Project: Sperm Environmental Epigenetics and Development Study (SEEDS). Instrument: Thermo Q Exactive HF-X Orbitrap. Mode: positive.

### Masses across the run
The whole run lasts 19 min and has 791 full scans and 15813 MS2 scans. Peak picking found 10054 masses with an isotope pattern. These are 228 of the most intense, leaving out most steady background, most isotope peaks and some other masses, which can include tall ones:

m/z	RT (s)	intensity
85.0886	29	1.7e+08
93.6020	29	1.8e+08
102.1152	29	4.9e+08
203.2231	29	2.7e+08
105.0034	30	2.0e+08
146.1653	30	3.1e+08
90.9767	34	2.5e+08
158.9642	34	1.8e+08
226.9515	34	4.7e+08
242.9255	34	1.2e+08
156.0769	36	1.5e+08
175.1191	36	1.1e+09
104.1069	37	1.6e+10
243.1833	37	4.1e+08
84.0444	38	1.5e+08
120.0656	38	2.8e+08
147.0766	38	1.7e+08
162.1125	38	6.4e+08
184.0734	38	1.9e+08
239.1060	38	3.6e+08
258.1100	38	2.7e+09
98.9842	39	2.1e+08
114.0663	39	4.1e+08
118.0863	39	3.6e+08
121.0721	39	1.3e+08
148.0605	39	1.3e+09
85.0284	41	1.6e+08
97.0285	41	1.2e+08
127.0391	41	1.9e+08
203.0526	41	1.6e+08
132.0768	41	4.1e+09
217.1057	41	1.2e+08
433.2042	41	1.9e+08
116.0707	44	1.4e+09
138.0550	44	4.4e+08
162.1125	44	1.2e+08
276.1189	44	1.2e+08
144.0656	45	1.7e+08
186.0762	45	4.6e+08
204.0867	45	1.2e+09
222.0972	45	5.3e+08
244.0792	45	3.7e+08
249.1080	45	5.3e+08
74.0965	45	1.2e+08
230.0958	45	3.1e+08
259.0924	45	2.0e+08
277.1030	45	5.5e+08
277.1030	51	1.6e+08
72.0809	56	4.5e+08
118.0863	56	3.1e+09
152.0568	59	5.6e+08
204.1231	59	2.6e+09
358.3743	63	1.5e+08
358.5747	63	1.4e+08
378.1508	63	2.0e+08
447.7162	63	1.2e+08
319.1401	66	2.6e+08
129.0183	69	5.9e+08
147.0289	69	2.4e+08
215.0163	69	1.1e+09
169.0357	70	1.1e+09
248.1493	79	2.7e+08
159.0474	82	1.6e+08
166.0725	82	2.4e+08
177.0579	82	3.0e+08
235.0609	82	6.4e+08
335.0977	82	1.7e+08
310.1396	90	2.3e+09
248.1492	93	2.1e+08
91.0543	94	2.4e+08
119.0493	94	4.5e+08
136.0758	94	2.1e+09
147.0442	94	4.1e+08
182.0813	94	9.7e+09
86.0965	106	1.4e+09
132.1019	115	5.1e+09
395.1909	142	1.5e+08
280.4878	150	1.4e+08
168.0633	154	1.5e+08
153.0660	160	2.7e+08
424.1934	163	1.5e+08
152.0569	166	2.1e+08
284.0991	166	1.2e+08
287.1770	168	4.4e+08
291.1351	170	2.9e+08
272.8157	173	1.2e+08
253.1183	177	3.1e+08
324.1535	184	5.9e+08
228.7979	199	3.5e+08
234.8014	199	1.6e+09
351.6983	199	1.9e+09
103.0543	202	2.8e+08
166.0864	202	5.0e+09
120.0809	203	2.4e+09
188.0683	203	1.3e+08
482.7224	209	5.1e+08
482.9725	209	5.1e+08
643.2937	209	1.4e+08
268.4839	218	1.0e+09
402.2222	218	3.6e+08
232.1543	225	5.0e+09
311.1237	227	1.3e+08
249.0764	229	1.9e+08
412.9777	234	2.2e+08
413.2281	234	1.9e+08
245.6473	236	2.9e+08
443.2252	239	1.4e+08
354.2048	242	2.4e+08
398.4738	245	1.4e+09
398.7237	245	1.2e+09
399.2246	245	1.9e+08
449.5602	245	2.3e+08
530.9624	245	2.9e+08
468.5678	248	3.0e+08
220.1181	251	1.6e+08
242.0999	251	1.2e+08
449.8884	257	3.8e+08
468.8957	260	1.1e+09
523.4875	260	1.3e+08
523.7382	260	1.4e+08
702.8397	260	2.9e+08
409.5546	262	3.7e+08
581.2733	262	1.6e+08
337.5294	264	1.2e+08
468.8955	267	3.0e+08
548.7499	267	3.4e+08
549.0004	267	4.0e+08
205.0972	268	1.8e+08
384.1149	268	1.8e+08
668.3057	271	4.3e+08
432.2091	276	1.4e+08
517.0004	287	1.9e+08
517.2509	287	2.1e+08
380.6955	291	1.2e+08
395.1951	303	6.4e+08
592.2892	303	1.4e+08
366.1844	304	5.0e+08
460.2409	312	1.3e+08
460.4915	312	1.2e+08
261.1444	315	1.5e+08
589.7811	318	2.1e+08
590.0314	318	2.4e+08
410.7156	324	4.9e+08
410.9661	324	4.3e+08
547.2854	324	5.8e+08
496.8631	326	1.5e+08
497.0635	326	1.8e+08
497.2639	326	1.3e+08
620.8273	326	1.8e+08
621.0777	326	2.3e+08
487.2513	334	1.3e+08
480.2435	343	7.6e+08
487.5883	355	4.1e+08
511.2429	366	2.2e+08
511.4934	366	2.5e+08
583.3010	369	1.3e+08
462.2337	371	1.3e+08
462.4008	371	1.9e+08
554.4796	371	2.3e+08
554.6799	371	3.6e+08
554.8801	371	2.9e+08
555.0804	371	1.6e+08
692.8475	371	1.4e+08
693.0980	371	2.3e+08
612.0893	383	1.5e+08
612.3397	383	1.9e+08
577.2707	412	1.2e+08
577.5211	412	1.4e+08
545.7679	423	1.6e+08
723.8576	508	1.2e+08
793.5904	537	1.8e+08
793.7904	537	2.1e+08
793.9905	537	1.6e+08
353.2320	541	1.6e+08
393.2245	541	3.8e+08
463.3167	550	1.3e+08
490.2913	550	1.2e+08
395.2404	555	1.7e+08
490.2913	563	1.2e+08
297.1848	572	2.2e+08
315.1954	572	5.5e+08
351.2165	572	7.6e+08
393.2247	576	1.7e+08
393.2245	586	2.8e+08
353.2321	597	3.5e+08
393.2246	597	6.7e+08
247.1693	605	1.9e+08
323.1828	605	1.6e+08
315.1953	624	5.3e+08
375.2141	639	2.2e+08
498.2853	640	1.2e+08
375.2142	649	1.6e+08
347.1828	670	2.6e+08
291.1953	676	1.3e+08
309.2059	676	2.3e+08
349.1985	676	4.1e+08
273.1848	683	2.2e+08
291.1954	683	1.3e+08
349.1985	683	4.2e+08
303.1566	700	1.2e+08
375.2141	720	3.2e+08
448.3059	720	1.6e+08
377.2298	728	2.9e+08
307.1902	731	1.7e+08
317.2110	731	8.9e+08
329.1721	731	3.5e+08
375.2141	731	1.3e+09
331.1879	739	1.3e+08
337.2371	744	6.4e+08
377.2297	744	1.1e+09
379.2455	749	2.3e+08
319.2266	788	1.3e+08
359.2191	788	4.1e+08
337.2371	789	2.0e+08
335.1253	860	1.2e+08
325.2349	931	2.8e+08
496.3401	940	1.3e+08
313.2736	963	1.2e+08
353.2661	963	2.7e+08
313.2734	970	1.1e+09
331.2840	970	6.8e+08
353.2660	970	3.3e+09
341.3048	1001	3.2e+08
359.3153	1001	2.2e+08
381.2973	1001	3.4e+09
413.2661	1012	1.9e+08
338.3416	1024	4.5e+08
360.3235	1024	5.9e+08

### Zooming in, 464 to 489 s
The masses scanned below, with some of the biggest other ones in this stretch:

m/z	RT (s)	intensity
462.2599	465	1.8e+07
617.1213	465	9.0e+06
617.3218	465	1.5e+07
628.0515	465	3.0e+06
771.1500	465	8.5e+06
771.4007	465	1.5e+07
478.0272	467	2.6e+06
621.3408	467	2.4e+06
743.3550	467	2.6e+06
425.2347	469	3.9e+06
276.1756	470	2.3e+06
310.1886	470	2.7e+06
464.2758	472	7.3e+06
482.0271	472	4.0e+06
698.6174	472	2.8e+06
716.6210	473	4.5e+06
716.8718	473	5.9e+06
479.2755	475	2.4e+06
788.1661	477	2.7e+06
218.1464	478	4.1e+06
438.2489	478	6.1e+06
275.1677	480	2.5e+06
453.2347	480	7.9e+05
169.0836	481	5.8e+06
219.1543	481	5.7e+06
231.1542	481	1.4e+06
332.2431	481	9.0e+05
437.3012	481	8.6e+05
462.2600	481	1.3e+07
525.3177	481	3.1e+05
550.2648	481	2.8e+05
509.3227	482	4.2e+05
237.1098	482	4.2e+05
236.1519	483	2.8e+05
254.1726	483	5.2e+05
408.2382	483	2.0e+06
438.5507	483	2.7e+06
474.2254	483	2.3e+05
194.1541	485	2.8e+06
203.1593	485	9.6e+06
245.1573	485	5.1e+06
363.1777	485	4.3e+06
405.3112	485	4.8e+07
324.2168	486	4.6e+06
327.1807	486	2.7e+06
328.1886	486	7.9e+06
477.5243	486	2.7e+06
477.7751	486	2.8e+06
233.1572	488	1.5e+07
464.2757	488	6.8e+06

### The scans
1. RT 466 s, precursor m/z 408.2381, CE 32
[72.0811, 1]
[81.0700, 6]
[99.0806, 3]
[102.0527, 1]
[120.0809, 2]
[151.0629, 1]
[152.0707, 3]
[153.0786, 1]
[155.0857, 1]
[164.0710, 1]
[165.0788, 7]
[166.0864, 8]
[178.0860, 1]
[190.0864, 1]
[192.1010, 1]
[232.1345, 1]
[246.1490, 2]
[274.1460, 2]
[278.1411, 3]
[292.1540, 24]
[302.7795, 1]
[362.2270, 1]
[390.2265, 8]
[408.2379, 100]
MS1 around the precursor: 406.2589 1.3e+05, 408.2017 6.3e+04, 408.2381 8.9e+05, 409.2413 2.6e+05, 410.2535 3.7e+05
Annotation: Ion formula C22H34NO6+; adduct and structure open.
Peak formulas, by exact mass:
  408.2379: C22H34NO6+ precursor
  292.1540: C16H22NO4+
  246.1490: C15H20NO2+
  190.0864: C11H12NO2+
  178.0860: C10H12NO2+
  166.0864: C9H12NO2+
  165.0788: C9H11NO2+•
  164.0710: C9H10NO2+
  152.0707: C8H10NO2+
  120.0809: C8H10N+
  99.0806: C6H11O+
  81.0700: C6H9+

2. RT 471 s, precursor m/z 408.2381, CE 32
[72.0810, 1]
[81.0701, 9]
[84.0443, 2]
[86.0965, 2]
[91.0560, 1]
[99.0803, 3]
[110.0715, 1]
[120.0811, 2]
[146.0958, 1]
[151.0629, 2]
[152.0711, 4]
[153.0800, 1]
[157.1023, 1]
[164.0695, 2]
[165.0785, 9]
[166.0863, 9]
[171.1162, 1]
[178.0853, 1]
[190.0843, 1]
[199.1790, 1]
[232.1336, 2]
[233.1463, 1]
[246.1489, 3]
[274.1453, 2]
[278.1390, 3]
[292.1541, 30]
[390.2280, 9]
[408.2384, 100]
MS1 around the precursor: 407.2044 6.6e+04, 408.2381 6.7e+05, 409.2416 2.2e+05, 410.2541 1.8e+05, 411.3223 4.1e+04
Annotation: Ion formula C22H34NO6+; adduct and structure open.
Peak formulas, by exact mass:
  408.2384: C22H34NO6+ precursor
  390.2280: C22H32NO5+ (loss of H2O)
  292.1541: C16H22NO4+
  278.1390: C15H20NO4+
  246.1489: C15H20NO2+
  232.1336: C14H18NO2+
  166.0863: C9H12NO2+
  165.0785: C9H11NO2+•
  152.0711: C8H10NO2+
  146.0958: C10H12N+
  120.0811: C8H10N+
  99.0803: C6H11O+
  86.0965: C5H12N+
  84.0443: C4H6NO+
  81.0701: C6H9+

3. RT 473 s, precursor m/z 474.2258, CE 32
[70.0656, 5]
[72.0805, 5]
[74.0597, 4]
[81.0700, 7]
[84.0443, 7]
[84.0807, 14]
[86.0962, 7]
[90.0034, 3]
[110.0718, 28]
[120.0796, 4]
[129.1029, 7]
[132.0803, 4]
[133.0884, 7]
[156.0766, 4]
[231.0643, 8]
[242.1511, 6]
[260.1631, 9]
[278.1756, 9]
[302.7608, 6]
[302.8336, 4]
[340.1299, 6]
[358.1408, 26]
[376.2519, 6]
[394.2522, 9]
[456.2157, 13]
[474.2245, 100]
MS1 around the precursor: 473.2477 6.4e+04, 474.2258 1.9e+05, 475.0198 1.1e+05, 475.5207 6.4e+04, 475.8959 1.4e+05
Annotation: Losses from the precursor: H2O to 456.2157. Fragments with one fitting formula: 156.0766 C6H10N3O2+, 129.1029 C6H13N2O+, 110.0718 C5H8N3+, 86.0962 C5H12N+, 84.0807 C5H10N+, 84.0443 C4H6NO+, 81.0700 C6H9+, 74.0597 C3H8NO+, 72.0805 C4H10N+, 70.0656 C4H8N+. Commonly read as 110.0718 (histidine immonium), 86.0962 (leucine or isoleucine immonium), 84.0807 (lysine or pipecolate immonium), though other structures fit.

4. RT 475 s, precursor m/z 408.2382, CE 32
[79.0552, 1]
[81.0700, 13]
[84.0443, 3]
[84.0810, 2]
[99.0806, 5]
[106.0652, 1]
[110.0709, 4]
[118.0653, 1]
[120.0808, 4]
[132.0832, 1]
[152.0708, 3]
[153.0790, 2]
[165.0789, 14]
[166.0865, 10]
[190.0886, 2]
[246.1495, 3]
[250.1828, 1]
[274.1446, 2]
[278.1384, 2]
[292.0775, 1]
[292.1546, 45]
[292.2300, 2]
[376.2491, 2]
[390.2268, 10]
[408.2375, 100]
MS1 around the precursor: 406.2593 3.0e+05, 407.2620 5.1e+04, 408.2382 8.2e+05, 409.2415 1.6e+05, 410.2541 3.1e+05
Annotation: Ion formula C22H34NO6+; adduct and structure open.
Peak formulas, by exact mass:
  408.2375: C22H34NO6+ precursor
  390.2268: C22H32NO5+ (loss of H2O)
  292.1546: C16H22NO4+
  278.1384: C15H20NO4+
  274.1446: C16H20NO3+
  246.1495: C15H20NO2+
  166.0865: C9H12NO2+
  165.0789: C9H11NO2+•
  152.0708: C8H10NO2+
  120.0808: C8H10N+
  99.0806: C6H11O+
  84.0810: C5H10N+
  84.0443: C4H6NO+
  81.0700: C6H9+

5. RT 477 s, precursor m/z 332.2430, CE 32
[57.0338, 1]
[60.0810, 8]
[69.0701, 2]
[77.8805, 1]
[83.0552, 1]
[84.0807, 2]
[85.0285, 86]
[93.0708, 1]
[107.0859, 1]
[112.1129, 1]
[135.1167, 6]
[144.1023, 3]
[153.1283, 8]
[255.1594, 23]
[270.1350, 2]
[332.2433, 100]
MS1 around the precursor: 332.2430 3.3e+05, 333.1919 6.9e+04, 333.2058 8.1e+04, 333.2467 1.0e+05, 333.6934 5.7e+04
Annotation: acylcarnitine; CAR 10:0;O; C17H33NO5; [M+H]+.
Peak formulas, by exact mass:
  332.2433: C17H34NO5+ precursor
  255.1594: C14H23O4+
  153.1283: C10H17O+
  135.1167: C10H15+
  85.0285: C4H5O2+
  60.0810: C3H10N+

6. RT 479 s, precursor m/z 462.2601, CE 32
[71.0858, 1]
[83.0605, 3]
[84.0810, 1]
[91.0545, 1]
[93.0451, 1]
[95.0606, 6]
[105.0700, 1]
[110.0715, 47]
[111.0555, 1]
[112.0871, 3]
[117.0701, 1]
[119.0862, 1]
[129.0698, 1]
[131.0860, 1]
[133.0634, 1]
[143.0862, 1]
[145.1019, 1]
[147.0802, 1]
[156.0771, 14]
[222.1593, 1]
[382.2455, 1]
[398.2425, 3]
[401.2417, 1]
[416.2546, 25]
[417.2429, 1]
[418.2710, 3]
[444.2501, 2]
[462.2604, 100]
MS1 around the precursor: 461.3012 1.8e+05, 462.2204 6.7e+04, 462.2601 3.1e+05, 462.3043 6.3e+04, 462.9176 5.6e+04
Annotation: Ion formula C24H36N3O6+; adduct and structure open.
Peak formulas, by exact mass:
  462.2604: C24H36N3O6+ precursor
  444.2501: C24H34N3O5+ (loss of H2O)
  418.2710: C23H36N3O4+ (loss of CO2)
  416.2546: C23H34N3O4+ (loss of CH2O2)
  156.0771: C6H10N3O2+
  112.0871: C5H10N3+
  110.0715: C5H8N3+
  95.0606: C5H7N2+
  83.0605: C4H7N2+

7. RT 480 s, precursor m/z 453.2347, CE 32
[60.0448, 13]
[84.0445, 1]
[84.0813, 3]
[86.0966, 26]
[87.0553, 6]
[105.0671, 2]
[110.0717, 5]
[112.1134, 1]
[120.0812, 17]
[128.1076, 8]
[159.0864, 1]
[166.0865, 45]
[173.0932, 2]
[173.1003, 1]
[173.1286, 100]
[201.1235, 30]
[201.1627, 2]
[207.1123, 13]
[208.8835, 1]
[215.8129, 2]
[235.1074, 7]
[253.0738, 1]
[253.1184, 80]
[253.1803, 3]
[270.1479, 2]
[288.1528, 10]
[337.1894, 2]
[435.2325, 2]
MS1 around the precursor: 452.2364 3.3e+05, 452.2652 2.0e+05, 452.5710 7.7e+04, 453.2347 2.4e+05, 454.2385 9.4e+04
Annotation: C21H33N4O7+; most likely C21H32N4O7 as [M+H]+. No structure assigned. Likely class: Polypeptides.
Peak formulas, by exact mass:
  253.1184: C12H17N2O4+
  235.1074: C12H15N2O3+
  207.1123: C11H15N2O2+
  201.1235: C9H17N2O3+
  173.1286: C8H17N2O2+
  166.0865: C9H12NO2+
  128.1076: C7H14NO+
  120.0812: C8H10N+
  110.0717: C5H8N3+
  87.0553: C3H7N2O+
  86.0966: C5H12N+
  60.0448: C2H6NO+
Candidates for C21H32N4O7 [M+H]+, with the chance of each:
  CCC(C)C(NC(=O)C(N)CO)C(=O)NC(CO)C(=O)NC(Cc1ccccc1)C(=O)O (in silico) (15%)
  CC(C)CC(NC(=O)C(N)CO)C(=O)NC(CO)C(=O)NC(Cc1ccccc1)C(=O)O (in silico) (3%)
  something else (82%)

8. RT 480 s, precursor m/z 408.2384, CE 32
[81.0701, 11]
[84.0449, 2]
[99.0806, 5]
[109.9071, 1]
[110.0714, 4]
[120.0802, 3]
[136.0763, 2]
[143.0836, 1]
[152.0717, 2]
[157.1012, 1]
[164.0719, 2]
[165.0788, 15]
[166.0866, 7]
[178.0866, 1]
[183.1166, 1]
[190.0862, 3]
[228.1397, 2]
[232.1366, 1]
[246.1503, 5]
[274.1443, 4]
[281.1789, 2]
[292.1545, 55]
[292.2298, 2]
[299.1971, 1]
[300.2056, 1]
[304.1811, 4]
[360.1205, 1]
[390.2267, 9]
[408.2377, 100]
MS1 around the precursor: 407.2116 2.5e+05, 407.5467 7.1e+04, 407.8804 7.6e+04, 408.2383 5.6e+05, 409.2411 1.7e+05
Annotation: Ion formula C22H34NO6+; adduct and structure open.
Peak formulas, by exact mass:
  408.2377: C22H34NO6+ precursor
  390.2267: C22H32NO5+ (loss of H2O)
  292.1545: C16H22NO4+
  274.1443: C16H20NO3+
  190.0862: C11H12NO2+
  166.0866: C9H12NO2+
  165.0788: C9H11NO2+•
  120.0802: C8H10N+
  99.0806: C6H11O+
  81.0701: C6H9+

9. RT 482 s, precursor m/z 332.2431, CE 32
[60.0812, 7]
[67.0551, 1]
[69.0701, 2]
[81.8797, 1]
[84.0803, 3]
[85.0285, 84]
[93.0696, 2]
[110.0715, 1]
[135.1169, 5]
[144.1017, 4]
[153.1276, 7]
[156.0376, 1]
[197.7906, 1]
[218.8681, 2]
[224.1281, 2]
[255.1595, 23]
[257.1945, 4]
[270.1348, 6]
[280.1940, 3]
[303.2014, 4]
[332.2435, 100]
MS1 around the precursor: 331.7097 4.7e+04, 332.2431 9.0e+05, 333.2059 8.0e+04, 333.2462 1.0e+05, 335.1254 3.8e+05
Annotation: acylcarnitine; CAR 10:0;O; C17H33NO5; [M+H]+.
Peak formulas, by exact mass:
  332.2435: C17H34NO5+ precursor
  255.1595: C14H23O4+
  153.1276: C10H17O+
  144.1017: C7H14NO2+
  135.1169: C10H15+
  85.0285: C4H5O2+
  60.0812: C3H10N+

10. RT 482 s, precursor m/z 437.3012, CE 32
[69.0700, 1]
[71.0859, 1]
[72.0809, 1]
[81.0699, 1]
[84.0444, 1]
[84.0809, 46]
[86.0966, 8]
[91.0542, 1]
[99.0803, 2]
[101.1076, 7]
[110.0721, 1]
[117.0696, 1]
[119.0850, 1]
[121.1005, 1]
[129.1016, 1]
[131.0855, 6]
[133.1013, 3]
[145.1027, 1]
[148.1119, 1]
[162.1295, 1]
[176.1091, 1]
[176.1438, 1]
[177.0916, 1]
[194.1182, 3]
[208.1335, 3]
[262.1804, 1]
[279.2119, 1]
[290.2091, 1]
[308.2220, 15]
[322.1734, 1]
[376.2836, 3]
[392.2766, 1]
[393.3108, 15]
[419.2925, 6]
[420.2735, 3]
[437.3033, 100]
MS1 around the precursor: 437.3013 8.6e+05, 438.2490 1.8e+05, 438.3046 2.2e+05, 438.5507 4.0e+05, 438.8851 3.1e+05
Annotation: Ion formula probably C24H41N2O5+.
Peak formulas, by exact mass:
  437.3033: C24H41N2O5+ precursor
  420.2735: C24H38NO5+ (loss of NH3)
  393.3108: C23H41N2O3+ (loss of CO2)
  308.2220: C18H30NO3+
  208.1335: C12H18NO2+
  194.1182: C11H16NO2+
  133.1013: C10H13+
  131.0855: C10H11+
  101.1076: C5H13N2+
  86.0966: C5H12N+
  84.0809: C5H10N+

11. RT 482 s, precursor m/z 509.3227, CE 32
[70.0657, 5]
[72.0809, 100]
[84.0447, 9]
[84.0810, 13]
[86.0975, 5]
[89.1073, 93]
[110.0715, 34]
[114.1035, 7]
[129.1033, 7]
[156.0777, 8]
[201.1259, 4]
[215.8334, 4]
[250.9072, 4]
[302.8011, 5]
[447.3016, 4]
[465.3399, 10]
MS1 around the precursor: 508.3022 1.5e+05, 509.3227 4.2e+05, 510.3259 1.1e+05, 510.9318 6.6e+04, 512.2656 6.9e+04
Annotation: Fragments with one fitting formula: 110.0715 C5H8N3+, 89.1073 C4H13N2+, 84.0810 C5H10N+, 84.0447 C4H6NO+, 72.0809 C4H10N+, 70.0657 C4H8N+. Commonly read as 110.0715 (histidine immonium), though other structures fit.

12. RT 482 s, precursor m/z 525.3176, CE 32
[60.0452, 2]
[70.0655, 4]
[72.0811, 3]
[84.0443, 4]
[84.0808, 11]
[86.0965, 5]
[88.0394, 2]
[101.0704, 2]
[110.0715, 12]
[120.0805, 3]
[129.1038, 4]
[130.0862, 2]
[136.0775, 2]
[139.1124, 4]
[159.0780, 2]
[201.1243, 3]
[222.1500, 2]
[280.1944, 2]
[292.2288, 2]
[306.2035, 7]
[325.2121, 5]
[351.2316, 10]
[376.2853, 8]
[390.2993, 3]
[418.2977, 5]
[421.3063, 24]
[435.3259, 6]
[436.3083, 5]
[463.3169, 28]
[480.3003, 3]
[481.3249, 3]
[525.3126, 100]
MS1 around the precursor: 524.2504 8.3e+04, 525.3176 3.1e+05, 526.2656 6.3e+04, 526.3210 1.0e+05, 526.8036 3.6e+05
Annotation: Fragments with one fitting formula: 139.1124 C9H15O+, 130.0862 C6H12NO2+, 120.0805 C8H10N+, 110.0715 C5H8N3+, 88.0394 C3H6NO2+, 86.0965 C5H12N+, 84.0808 C5H10N+, 84.0443 C4H6NO+, 72.0811 C4H10N+, 70.0655 C4H8N+. Commonly read as 110.0715 (histidine immonium), 86.0965 (leucine or isoleucine immonium), 84.0808 (lysine or pipecolate immonium), though other structures fit.

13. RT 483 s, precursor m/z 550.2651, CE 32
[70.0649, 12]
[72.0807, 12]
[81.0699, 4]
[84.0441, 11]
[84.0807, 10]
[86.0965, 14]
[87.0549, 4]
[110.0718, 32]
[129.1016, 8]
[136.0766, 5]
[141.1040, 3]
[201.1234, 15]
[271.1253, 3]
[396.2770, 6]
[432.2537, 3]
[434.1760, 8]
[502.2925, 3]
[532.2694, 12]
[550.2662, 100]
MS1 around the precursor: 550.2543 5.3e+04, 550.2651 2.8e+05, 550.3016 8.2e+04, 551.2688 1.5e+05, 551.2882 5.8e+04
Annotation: Fragments with one fitting formula: 110.0718 C5H8N3+, 87.0549 C3H7N2O+, 86.0965 C5H12N+, 84.0807 C5H10N+, 84.0441 C4H6NO+, 81.0699 C6H9+, 72.0807 C4H10N+, 70.0649 C4H8N+. Commonly read as 110.0718 (histidine immonium), 86.0965 (leucine or isoleucine immonium), 84.0807 (lysine or pipecolate immonium), though other structures fit.

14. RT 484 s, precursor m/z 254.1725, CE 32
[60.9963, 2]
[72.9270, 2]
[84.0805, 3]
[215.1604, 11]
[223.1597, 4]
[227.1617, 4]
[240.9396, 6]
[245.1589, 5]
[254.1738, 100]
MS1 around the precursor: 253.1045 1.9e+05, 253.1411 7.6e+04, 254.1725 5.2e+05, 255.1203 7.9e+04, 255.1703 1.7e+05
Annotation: Losses from the precursor: HCN to 227.1617. Fragments with one fitting formula: 84.0805 C5H10N+. Commonly read as 84.0805 (lysine or pipecolate immonium), though other structures fit.

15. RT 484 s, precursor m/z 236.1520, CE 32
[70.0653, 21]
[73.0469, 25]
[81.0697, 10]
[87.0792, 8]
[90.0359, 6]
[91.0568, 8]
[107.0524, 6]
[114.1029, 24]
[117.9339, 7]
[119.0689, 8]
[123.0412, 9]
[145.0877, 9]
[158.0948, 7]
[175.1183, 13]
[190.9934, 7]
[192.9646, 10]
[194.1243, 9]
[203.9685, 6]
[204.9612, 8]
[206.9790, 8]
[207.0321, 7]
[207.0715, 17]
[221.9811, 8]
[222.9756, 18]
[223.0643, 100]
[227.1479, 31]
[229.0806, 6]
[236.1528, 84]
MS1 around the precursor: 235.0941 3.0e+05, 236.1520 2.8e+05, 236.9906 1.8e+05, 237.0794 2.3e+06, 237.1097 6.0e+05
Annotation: Fragments with one fitting formula: 114.1029 C5H12N3+, 70.0653 C4H8N+. Commonly read as 70.0653 (proline immonium), though other structures fit.

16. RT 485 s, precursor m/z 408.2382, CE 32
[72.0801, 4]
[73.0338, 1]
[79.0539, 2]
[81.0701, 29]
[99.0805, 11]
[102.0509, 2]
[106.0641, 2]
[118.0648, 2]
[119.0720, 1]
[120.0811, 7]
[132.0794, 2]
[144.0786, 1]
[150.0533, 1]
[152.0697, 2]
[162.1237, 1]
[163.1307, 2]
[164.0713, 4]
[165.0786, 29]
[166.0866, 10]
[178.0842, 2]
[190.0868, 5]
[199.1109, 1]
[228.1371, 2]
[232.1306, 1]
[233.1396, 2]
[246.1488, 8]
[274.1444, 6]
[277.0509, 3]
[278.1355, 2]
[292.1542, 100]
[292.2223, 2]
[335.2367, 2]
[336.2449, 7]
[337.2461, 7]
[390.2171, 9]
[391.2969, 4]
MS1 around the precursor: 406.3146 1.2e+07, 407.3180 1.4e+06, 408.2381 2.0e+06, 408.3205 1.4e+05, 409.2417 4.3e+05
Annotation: Candidate ion formulas, none certain: C22H34NO6+ 0.85. If C22H34NO6+: assigned ions: 292.1542 C16H22NO4+, 274.1444 C16H20NO3+, 246.1488 C15H20NO2+, 190.0868 C11H12NO2+, 166.0866 C9H12NO2+, 164.0713 C9H10NO2+, 120.0811 C8H10N+, 99.0805 C6H11O+, 81.0701 C6H9+.

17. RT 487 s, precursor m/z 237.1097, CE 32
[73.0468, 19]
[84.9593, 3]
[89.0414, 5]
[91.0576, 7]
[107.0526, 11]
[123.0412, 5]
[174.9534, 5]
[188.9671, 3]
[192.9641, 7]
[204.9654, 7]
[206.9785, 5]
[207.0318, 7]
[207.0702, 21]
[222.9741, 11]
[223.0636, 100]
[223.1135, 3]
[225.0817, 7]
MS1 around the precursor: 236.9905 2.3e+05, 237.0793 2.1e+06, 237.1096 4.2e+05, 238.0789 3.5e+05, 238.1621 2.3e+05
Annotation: Likely siloxane background ion. The spectrum may be mixed.

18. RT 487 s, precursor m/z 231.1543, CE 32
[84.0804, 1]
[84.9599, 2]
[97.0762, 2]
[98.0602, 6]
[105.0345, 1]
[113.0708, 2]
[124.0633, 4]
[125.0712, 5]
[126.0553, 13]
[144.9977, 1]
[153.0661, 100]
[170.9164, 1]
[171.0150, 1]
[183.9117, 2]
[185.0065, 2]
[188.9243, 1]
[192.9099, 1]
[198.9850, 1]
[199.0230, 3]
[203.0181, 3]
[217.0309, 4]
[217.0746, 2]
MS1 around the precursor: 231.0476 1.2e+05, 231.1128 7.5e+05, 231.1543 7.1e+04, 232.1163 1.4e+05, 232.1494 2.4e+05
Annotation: Fragments with one fitting formula: 98.0602 C5H8NO+. The spectrum may be mixed.

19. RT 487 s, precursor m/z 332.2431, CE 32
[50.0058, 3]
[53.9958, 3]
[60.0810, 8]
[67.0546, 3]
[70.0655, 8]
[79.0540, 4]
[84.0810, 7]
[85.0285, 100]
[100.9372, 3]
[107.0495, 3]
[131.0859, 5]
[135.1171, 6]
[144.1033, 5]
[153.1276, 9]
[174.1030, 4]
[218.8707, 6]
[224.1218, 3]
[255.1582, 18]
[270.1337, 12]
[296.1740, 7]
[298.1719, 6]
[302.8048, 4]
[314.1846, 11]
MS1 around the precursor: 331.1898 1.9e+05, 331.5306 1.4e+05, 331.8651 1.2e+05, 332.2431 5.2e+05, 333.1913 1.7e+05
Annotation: CAR 10:0;O, C17H33NO5, [M+H]+; acylcarnitine by its class-specific fragments.
Peak formulas, by exact mass:
  153.1276: C10H17O+
  135.1171: C10H15+
  131.0859: C10H11+
  85.0285: C4H5O2+
  84.0810: C5H10N+
  79.0540: C6H7+
  70.0655: C4H8N+
  60.0810: C3H10N+

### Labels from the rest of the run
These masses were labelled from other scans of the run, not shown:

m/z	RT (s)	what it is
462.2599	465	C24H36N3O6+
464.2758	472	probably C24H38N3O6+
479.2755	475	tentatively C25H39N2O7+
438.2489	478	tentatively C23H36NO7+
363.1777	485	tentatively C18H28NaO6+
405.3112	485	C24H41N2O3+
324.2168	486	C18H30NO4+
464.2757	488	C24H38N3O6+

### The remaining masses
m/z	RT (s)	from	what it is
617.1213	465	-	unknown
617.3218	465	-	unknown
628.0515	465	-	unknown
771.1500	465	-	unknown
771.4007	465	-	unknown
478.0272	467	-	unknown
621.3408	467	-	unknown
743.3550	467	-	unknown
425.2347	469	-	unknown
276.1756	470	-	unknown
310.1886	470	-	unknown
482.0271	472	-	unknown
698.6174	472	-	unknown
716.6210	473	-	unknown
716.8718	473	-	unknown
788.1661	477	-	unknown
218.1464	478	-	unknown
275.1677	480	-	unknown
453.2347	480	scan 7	probably C21H32N4O7 [M+H]+
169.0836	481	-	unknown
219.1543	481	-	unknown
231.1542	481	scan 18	unknown
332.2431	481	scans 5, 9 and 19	CAR 10:0;O, C17H33NO5 [M+H]+
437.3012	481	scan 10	tentatively C24H41N2O5+
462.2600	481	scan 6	C24H36N3O6+
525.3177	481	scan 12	unknown
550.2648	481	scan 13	unknown
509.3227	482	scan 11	unknown
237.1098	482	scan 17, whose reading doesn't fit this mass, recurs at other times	unknown (perhaps background, or a peak's tail)
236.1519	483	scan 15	unknown
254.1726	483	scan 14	unknown
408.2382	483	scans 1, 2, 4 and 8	C22H34NO6+
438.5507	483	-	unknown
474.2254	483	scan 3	unknown
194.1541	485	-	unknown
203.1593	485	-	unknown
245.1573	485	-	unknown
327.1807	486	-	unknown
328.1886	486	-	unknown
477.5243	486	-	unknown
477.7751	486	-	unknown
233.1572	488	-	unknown